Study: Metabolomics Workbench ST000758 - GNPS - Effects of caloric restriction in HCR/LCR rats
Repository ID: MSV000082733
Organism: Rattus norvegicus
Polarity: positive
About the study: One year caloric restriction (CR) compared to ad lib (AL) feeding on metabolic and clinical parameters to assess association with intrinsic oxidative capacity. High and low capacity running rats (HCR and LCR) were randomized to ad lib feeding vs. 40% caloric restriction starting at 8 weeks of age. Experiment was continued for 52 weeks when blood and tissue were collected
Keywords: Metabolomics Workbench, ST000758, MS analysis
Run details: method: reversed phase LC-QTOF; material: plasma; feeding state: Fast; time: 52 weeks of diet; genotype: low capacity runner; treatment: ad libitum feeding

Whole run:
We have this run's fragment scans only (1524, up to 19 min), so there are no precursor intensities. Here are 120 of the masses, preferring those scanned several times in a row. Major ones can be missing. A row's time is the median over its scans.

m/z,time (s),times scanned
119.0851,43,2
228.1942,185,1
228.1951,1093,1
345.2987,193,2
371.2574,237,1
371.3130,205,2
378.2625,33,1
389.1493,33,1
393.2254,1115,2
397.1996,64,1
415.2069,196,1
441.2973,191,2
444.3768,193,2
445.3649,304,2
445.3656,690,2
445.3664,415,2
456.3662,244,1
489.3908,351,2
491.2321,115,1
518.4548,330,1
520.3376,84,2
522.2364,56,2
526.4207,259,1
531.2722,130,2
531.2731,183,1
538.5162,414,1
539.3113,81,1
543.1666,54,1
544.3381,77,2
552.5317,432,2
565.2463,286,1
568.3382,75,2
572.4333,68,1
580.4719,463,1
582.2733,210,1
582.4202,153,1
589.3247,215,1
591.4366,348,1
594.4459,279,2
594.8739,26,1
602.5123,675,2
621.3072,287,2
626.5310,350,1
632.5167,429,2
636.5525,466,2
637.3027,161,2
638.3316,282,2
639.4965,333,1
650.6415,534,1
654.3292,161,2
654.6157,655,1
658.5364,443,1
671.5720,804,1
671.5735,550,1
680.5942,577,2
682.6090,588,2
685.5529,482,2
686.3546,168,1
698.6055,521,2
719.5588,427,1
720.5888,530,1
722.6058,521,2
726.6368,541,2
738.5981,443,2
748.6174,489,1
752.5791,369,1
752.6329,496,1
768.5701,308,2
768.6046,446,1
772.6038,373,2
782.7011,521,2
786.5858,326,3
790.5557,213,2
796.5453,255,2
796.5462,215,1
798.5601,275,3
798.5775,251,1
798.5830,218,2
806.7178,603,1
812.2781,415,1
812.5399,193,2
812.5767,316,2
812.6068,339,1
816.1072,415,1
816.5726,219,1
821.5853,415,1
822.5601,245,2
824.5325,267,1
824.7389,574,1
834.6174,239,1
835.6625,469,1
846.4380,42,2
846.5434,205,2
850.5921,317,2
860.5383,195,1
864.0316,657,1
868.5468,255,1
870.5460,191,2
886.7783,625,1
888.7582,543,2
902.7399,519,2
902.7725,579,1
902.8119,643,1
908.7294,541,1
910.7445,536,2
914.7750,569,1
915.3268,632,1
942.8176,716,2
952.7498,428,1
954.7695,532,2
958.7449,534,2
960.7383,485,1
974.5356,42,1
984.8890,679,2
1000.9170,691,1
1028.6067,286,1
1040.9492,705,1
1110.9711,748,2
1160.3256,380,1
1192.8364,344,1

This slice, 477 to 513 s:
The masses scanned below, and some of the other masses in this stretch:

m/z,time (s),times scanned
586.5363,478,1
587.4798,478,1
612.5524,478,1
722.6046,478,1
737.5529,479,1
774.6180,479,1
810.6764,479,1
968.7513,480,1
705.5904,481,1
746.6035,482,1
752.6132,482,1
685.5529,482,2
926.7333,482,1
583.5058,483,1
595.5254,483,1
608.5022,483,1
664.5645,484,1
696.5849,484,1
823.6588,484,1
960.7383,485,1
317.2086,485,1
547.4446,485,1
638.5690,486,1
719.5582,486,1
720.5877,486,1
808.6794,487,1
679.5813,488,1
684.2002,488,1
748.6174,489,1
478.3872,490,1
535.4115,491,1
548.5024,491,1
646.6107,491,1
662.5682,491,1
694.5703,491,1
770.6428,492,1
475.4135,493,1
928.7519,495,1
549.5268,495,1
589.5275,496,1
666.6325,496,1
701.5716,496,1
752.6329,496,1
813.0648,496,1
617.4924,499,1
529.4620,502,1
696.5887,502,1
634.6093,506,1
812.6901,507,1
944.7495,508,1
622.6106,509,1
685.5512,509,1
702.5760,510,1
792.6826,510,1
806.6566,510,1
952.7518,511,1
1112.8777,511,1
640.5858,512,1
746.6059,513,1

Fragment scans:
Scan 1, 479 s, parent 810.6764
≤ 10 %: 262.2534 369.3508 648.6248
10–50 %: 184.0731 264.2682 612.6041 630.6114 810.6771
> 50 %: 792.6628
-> Ion formula C48H92NO8+; adduct and structure open.

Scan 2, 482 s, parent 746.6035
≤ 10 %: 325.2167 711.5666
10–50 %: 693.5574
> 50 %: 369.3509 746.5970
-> Candidate ion formulas, none certain: C42H85NO7P+, score 0.80. The first would be C42H84NO7P as [M+H]+. Assuming C42H85NO7P+: peaks explained: 711.5666 C42H80O6P+, 693.5574 C42H78O5P+, 369.3509 C27H45+, 325.2167 C22H29O2+. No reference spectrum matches.

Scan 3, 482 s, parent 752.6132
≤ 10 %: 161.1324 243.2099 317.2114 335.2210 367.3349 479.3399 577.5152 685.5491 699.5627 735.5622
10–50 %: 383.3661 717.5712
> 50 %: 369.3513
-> Best ion formula, uncertain: C48H82NO5+.
Peaks: 161.1324 = C12H17+; 317.2114 = C20H29O3+; 335.2210 = C20H31O4+; 367.3349 = C27H43+; 369.3513 = C27H45+; 383.3661 = C28H47+; 577.5152 = C37H69O4+

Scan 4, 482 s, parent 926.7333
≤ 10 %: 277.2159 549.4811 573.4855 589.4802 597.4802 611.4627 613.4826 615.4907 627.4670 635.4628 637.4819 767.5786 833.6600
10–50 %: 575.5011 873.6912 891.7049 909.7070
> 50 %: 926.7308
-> Mass differences fit NH3 to 909.7070, H2O + NH3 to 891.7049. No formula scored well. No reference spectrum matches.

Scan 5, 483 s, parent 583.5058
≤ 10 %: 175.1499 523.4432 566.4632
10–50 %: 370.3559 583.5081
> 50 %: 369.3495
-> Candidate ion formulas, none certain: C34H67N2O5+, score 0.11. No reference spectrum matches.

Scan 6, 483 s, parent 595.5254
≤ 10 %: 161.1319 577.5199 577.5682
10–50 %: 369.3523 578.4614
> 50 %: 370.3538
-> Best ion formula, uncertain: C37H71O5+. Much of the strong signal is not assigned to this ion.

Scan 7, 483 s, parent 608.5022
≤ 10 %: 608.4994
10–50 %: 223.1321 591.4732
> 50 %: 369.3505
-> Tentatively Cc1ccc(OCCCCCC(=O)OC2CCC3(C)C(=CCC4C3CCC3(C)C(C(C)CCCC(C)C)CCC43)C2)cc1 or a related isomer (C40H62O3, [M+NH4]+). Likely class: Steroids and steroid derivatives.
Peaks: 223.1321 = C13H19O3+; 369.3505 = C27H45+; 591.4732 = C40H63O3+ loss of NH3; 608.4994 = precursor

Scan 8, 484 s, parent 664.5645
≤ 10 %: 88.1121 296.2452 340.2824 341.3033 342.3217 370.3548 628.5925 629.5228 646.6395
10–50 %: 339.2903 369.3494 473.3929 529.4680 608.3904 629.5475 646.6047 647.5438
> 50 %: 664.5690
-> Best ion formula, uncertain: C44H74NO3+.

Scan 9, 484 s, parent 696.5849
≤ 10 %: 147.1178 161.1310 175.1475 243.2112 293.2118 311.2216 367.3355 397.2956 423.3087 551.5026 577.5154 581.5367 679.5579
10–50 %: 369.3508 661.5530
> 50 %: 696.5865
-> Mass differences fit H2O + NH3 to 661.5530. Candidate ion formulas, none certain: C40H78N3O6+, score 0.63; C45H78NO4+, score 0.12. The first would be C40H74N2O6 as [M+NH4]+. Assuming C40H78N3O6+: fragment formulas: 679.5579 C40H75N2O6+, 661.5530 C40H73N2O5+, 551.5026 C35H67O4+, 423.3087 C25H43O5+, 397.2956 C23H41O5+, 369.3508 C27H45+, 367.3355 C27H43+, 311.2216 C18H31O4+, 293.2118 C18H29O3+, 243.2112 C18H27+, 147.1178 C11H15+. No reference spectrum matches.

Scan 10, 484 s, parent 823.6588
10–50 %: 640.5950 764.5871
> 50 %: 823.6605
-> Best ion formula, uncertain: C46H93N2NaO6P+. This scan alone may not settle the call.

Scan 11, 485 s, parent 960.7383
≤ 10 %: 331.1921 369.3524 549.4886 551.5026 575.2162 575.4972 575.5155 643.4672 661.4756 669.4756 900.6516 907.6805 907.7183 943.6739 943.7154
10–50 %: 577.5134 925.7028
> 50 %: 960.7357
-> Mass differences fit NH3 to 943.7154, H2O + NH3 to 925.7028. No formula scored well. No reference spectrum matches.

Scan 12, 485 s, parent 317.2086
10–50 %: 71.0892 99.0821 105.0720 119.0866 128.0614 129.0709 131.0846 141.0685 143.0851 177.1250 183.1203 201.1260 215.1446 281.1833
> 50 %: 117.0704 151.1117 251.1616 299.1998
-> Mass differences fit H2O to 299.1998. By mass alone: 143.0851 C11H11+, 119.0866 C9H11+, 117.0704 C9H9+. Candidate ion formulas, none certain: C18H30NaO3+, score 0.25. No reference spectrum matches.

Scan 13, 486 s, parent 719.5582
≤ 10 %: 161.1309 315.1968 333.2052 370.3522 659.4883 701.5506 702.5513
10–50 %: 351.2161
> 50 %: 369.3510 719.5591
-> Tentatively the lipid CE 20:5;O3 (C47H74O5, [M+H]+).
Peaks: 315.1968 = C20H27O3+; 333.2052 = C20H29O4+; 351.2161 = C20H31O5+; 369.3510 = C27H45+; 701.5506 = C47H73O4+ loss of H2O; 719.5591 = precursor

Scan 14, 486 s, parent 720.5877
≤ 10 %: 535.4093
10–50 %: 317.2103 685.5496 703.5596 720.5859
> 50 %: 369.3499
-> Tentatively CCCCCC(O)C=CC1C(=O)C=CC1CC=CCCCC(=O)OC1CCC2(C)C(=CCC3C2CCC2(C)C(C(C)CCCC(C)C)CCC32)C1 (C47H74O4, [M+NH4]+). Likely class: Steroids and steroid derivatives.
Peaks: 317.2103 = C20H29O3+; 369.3499 = C27H45+; 720.5859 = precursor
Structure candidates for C47H74O4 [M+NH4]+, most likely first: 0.59 CCCCCC(O)C=CC1C(=O)C=CC1CC=CCCCC(=O)OC1CCC2(C)C(=CCC3C2CCC2(C)C(C(C)CCCC(C)C)CCC32)C1; 0.41 none of these

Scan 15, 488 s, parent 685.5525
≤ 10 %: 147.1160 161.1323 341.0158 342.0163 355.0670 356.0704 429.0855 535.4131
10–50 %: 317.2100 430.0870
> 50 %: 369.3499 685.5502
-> Appears at about the same time as scan 14, and the two masses fit one molecule, C47H74O4, as [M+NH4]+ there and [M+H-H2O]+ here. So this ion is probably C47H73O3+.
Peaks: 161.1323 = C12H17+; 317.2100 = C20H29O3+; 369.3499 = C27H45+; 685.5502 = precursor

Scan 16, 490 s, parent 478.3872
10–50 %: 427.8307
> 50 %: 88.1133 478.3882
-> Best ion formula, uncertain: C29H52NO4+. Likely class: Steroids and steroid derivatives.
Peaks: 88.1133 = C5H14N+; 478.3882 = precursor

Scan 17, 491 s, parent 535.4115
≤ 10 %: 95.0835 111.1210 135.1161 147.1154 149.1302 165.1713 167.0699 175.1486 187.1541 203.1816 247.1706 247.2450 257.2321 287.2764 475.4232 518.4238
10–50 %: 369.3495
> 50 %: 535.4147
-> Ion C36H55O3+, likely [M+H]+ of C36H54O3; structure open. Likely class: Steroids and steroid derivatives.
Peaks: 167.0699 = C9H11O3+; 175.1486 = C13H19+; 247.1706 = C16H23O2+; 369.3495 = C27H45+; 535.4147 = precursor
Structure candidates for C36H54O3 [M+H]+, most likely first: 0.22 CCOc1ccc(C(=O)OC2CCC3(C)C(=CCC4C3CCC3(C)C(C(C)CCCC(C)C)CCC43)C2)cc1; 0.11 CC(C)CCCC(C)C1CCC2C3CC=C4CC(OC(=O)C(C)Oc5ccccc5)CCC4(C)C3CCC12C; 0.09 CCCCCCCCC1CCC2C3CC=C4CC(OC(=O)C(C)Oc5ccccc5)CCC4(C)C3CCC12C; 0.08 CCc1cccc(OC(=O)OC2CCC3(C)C(=CCC4C3CCC3(C)C(C(C)CCCC(C)C)CCC43)C2)c1; 0.06 CCCCCCCCC1CCC2C3CC=C4CC(OC(=O)Oc5cccc(CC)c5)CCC4(C)C3CCC12C; 0.44 none of these

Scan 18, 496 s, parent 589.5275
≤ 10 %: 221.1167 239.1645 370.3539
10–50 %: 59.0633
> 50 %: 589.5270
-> Ion formula C37H69N2O3+; adduct and structure open. Another ion of the same compound would help confirm this.

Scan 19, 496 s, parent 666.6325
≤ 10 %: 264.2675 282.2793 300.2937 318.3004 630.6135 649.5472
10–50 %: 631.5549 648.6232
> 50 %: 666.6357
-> Mass differences fit H2O to 648.6232, 2 H2O to 630.6135. No formula scored well. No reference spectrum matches.

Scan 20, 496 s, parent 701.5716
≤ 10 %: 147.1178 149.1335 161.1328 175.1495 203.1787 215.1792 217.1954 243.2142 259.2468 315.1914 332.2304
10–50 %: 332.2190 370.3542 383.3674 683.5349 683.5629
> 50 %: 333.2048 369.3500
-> Mass differences fit H2O to 683.5629. By mass alone: 161.1328 C12H17+, 147.1178 C11H15+. No formula scored well. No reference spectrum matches.

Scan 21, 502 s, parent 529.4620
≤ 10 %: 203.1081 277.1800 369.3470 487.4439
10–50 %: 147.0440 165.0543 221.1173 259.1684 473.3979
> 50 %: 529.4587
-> Tentatively CCCCCCCCCCCCCCCCCCOC(=O)C=Cc1cc(C(C)(C)C)c(O)c(C(C)(C)C)c1 or a related isomer (C35H60O3, [M+H]+).
Peaks: 147.0440 = C9H7O2+; 165.0543 = C9H9O3+; 203.1081 = C13H15O2+; 221.1173 = C13H17O3+; 259.1684 = C17H23O2+; 277.1800 = C17H25O3+; 473.3979 = C31H53O3+ loss of C4H8; 529.4587 = precursor

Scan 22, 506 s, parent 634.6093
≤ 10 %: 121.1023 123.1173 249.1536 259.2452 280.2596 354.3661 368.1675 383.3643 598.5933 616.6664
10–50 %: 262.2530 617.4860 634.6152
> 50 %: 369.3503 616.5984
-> Ion formula C41H80NO3+; adduct and structure open.
Peaks: 262.2530 = C18H32N+; 598.5933 = C41H76NO+ loss of 2 H2O; 616.5984 = C41H78NO2+ loss of H2O; 634.6152 = precursor

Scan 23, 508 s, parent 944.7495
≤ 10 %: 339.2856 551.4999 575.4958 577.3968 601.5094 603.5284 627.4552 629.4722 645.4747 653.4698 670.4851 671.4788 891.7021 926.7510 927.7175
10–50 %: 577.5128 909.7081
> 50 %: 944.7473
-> Best ion formula, uncertain: C57H102NO9+.

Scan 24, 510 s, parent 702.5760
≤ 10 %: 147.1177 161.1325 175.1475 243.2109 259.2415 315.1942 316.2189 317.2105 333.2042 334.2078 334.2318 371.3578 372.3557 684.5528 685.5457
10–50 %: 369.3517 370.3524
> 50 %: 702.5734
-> By mass alone: 161.1325 C12H17+, 147.1177 C11H15+. No formula scored well. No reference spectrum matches.

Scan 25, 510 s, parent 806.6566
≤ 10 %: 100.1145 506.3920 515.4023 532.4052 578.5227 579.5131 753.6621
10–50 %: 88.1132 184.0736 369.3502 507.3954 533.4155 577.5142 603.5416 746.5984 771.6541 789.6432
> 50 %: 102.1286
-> By mass alone: 102.1286 C6H16N+, 88.1132 C5H14N+. No formula scored well. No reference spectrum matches.

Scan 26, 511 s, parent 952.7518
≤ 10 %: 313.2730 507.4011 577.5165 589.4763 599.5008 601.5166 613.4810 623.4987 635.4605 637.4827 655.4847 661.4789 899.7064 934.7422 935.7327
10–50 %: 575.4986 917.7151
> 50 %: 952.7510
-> Best ion formula, uncertain: C57H103NNaO8+. Another ion of the same compound would help confirm this.
Peaks: 313.2730 = C19H37O3+; 575.4986 = C35H68NaO4+; 589.4763 = C35H66NaO5+; 623.4987 = C39H68NaO4+; 635.4605 = C39H64NaO5+; 637.4827 = C39H66NaO5+; 934.7422 = C57H101NNaO7+ loss of H2O; 935.7327 = C57H100NaO8+ loss of NH3; 952.7510 = precursor

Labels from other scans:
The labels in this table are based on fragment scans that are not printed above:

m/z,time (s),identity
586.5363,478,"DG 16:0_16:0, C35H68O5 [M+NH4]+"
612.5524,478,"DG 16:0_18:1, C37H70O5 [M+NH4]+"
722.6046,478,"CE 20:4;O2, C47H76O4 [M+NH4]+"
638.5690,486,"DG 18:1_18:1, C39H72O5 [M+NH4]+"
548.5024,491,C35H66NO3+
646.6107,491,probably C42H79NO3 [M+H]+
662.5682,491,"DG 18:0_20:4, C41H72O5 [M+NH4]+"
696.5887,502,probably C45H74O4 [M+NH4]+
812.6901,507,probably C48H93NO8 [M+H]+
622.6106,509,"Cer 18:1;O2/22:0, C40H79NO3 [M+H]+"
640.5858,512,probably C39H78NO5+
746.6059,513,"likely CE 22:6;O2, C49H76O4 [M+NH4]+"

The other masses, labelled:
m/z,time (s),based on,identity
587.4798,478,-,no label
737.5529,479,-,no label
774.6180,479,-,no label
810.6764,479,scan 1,probably C48H92NO8+
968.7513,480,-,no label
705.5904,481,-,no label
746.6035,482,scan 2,no label
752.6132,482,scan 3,tentatively C48H82NO5+
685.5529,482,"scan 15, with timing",probably [M+H-H2O]+ of the molecule that gives 720.5877 (C47H74O4)
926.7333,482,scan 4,no label
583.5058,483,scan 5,no label
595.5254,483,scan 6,tentatively C37H71O5+ (the spectrum may be mixed)
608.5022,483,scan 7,"tentatively Cc1ccc(OCCCCCC(=O)OC2CCC3(C)C(=CCC4C3CCC3(C)C(C(C)CCCC(C)C)CCC43)C2)cc1 or an isomer, C40H62O3 [M+NH4]+"
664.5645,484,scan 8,tentatively C44H74NO3+
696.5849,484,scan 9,no label
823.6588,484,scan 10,tentatively C46H93N2NaO6P+
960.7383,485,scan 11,no label
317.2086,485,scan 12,no label
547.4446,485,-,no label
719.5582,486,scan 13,"tentatively CE 20:5;O3, C47H74O5 [M+H]+"
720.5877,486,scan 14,"tentatively CCCCCC(O)C=CC1C(=O)C=CC1CC=CCCCC(=O)OC1CCC2(C)C(=CCC3C2CCC2(C)C(C(C)CCCC(C)C)CCC32)C1, C47H74O4 [M+NH4]+"
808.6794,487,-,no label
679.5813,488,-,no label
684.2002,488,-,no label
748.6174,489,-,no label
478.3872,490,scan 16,tentatively C29H52NO4+
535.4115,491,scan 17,probably C36H54O3 [M+H]+
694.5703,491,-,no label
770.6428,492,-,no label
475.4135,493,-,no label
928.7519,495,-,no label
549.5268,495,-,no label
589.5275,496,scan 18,probably C37H69N2O3+
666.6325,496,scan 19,no label
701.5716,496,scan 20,no label
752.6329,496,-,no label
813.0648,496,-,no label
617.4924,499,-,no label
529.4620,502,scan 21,"tentatively CCCCCCCCCCCCCCCCCCOC(=O)C=Cc1cc(C(C)(C)C)c(O)c(C(C)(C)C)c1 or an isomer, C35H60O3 [M+H]+, usually a lab contaminant"
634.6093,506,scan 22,C41H80NO3+
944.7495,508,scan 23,tentatively C57H102NO9+
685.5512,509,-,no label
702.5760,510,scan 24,no label
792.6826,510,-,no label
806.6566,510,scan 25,no label
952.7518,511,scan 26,tentatively C57H103NNaO8+
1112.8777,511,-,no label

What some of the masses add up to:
- At 486 s, 2 masses probably come from one molecule, tentatively CCCCCC(O)C=CC1C(=O)C=CC1CC=CCCCC(=O)OC1CCC2(C)C(=CCC3C2CCC2(C)C(C(C)CCCC(C)C)CCC32)C1 (C47H74O4): 720.5877 [M+NH4]+ and 685.5529 [M+H-H2O]+.